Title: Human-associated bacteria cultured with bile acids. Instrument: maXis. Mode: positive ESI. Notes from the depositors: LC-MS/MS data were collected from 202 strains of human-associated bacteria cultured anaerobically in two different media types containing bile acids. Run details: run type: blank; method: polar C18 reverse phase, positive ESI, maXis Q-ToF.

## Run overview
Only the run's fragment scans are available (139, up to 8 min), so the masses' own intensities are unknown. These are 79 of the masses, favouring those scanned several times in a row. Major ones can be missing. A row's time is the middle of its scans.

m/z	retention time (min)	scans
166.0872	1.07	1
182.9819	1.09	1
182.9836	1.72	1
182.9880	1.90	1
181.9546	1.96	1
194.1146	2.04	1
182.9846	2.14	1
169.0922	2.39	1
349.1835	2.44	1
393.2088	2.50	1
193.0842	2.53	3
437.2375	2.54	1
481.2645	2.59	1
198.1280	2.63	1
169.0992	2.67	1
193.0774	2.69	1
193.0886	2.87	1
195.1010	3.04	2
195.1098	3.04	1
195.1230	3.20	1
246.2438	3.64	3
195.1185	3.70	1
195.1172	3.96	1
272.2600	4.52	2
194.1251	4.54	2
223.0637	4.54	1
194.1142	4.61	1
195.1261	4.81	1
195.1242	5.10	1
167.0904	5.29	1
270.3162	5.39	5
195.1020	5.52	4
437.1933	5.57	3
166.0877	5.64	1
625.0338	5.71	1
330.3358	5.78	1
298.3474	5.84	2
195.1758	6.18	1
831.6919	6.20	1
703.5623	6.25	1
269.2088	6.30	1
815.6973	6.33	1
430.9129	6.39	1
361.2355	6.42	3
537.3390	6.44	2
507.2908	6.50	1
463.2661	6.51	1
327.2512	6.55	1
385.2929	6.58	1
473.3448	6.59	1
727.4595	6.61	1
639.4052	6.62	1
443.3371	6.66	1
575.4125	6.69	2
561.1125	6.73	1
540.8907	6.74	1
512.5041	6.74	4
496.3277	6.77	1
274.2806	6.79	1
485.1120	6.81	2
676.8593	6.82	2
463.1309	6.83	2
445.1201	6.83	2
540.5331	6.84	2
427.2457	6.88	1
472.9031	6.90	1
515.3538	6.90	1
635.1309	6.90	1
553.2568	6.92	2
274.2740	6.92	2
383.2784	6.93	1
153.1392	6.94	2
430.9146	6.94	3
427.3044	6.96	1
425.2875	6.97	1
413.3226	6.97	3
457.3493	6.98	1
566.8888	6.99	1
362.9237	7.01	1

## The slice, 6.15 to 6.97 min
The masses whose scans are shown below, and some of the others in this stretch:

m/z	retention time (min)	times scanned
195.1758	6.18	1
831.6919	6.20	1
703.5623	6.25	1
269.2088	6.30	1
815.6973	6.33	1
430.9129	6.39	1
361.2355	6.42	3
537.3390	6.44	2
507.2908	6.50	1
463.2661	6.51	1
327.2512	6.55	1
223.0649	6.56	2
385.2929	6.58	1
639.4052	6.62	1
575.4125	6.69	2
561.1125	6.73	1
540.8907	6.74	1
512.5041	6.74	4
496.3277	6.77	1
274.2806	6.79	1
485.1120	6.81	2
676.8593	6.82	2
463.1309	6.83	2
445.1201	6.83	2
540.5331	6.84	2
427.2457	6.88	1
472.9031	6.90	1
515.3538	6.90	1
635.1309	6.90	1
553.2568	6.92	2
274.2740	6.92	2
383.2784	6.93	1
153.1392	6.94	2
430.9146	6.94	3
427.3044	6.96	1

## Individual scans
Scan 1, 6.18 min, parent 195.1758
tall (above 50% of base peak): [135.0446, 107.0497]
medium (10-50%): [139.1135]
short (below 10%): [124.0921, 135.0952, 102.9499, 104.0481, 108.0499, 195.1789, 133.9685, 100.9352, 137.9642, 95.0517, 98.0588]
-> Best ion formula, uncertain: C13H23O+. This scan alone may not settle the call. Much of the strong signal is not assigned to this ion.

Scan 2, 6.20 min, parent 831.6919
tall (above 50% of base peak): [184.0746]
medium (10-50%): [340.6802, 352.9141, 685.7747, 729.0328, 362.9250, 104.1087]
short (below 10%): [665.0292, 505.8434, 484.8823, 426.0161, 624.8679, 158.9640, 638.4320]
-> Probably SM 42:1;O3, C47H95N2O7P, as [M+H]+. This scan alone may not settle the call. Estimated probability 0.77.
Fragment ions:
184.0746 C12H10NO+

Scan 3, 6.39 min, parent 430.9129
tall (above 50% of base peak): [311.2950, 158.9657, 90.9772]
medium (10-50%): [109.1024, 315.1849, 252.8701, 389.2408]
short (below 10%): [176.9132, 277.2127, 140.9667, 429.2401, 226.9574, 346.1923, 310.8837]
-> Reads as salt cluster ion. This scan alone may not settle the call. Estimated probability 0.78.

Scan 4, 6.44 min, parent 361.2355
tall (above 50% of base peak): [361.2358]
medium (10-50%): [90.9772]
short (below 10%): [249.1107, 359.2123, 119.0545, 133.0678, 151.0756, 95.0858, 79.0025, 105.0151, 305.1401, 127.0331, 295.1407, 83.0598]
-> Best ion formula, uncertain: C20H34NaO4+. This scan alone may not settle the call.

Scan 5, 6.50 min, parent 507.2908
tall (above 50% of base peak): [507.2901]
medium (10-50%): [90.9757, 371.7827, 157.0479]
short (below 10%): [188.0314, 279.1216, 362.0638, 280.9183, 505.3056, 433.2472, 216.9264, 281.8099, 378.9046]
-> Best ion formula, uncertain: C26H44NaO8+. This scan alone may not settle the call.

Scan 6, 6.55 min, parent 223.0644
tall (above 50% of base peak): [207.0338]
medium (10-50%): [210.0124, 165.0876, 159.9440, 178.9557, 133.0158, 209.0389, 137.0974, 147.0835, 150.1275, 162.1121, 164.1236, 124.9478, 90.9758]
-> No confident match or formula.

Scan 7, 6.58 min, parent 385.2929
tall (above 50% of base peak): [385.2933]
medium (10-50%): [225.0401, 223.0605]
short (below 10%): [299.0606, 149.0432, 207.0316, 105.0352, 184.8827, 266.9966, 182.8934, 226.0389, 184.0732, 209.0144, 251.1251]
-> Reads as siloxane background ion. This scan alone may not settle the call. Estimated probability 0.93.

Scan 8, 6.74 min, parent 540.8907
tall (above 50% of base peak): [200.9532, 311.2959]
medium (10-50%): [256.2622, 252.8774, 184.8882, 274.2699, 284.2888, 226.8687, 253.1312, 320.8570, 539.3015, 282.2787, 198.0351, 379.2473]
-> Reads as inorganic or metal-containing ion. This scan alone may not settle the call. Estimated probability 0.59.

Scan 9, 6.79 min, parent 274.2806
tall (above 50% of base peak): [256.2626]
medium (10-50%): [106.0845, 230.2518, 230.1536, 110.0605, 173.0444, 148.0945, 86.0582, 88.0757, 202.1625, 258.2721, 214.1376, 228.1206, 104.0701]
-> Unknown.

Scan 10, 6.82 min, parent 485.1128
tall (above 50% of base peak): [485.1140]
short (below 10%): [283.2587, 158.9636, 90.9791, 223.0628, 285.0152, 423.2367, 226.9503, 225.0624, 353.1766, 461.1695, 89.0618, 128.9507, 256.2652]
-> Best ion formula, uncertain: C23H21F3N2NaO3S+. Another ion of the same compound would help confirm this.

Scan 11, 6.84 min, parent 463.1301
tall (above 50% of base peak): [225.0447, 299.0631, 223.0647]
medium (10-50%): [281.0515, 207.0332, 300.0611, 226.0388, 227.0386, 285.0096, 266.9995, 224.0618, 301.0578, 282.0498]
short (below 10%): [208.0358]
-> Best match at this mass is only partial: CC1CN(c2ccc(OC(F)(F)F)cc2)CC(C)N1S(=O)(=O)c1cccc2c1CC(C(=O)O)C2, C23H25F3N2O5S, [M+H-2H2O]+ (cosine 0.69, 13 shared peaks).

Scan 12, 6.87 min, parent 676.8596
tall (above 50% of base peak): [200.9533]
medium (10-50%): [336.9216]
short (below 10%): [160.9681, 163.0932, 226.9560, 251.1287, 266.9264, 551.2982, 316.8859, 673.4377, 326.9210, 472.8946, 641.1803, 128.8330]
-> Reads as inorganic or metal-containing ion. This scan alone may not settle the call. Estimated probability 0.73.

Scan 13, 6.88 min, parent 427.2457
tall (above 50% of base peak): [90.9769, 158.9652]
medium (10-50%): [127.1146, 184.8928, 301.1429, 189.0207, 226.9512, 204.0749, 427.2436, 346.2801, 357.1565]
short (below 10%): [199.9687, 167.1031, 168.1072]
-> Best ion formula, uncertain: C24H36NaO5+. This scan alone may not settle the call. Much of the strong signal is not assigned to this ion.

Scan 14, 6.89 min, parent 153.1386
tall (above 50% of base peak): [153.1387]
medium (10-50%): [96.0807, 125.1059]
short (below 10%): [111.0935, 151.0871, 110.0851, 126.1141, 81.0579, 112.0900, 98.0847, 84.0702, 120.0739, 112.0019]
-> The ion is C9H17N2+.

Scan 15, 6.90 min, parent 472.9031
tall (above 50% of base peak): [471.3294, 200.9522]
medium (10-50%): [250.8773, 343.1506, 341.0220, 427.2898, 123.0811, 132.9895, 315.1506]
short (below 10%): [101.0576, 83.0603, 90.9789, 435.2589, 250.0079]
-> Small ions: 123.0811 C8H11O+, 83.0603 C4H7N2+.

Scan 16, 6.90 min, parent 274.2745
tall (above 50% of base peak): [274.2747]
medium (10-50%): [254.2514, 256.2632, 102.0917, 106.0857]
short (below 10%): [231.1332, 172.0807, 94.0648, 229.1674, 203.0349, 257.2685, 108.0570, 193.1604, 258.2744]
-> Best ion formula, uncertain: C16H36NO2+.

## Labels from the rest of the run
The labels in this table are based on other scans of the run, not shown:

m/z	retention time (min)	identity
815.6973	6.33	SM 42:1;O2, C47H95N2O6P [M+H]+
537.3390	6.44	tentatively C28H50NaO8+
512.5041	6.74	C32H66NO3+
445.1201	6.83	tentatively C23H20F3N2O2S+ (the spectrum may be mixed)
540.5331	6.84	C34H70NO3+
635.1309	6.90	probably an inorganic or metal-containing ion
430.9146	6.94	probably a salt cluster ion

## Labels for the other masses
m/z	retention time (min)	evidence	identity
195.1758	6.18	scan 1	tentatively C13H23O+ (the spectrum may be mixed)
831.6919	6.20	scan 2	likely SM 42:1;O3, C47H95N2O7P [M+H]+
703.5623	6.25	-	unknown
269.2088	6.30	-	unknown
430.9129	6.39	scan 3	probably a salt cluster ion
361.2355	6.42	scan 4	tentatively C20H34NaO4+
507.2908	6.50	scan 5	tentatively C26H44NaO8+
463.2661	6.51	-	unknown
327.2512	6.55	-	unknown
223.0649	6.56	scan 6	unknown
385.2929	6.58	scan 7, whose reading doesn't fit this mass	unknown
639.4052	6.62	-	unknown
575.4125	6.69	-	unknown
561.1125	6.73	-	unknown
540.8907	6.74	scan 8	probably an inorganic or metal-containing ion
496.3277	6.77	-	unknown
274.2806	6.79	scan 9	unknown
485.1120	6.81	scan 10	tentatively C23H21F3N2NaO3S+
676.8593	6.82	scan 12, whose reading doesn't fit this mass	unknown
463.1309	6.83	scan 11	unknown
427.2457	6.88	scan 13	tentatively C24H36NaO5+ (the spectrum may be mixed)
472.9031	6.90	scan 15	unknown
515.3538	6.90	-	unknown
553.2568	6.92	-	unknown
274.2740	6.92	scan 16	tentatively C16H36NO2+
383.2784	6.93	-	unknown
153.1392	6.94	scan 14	probably C9H17N2+
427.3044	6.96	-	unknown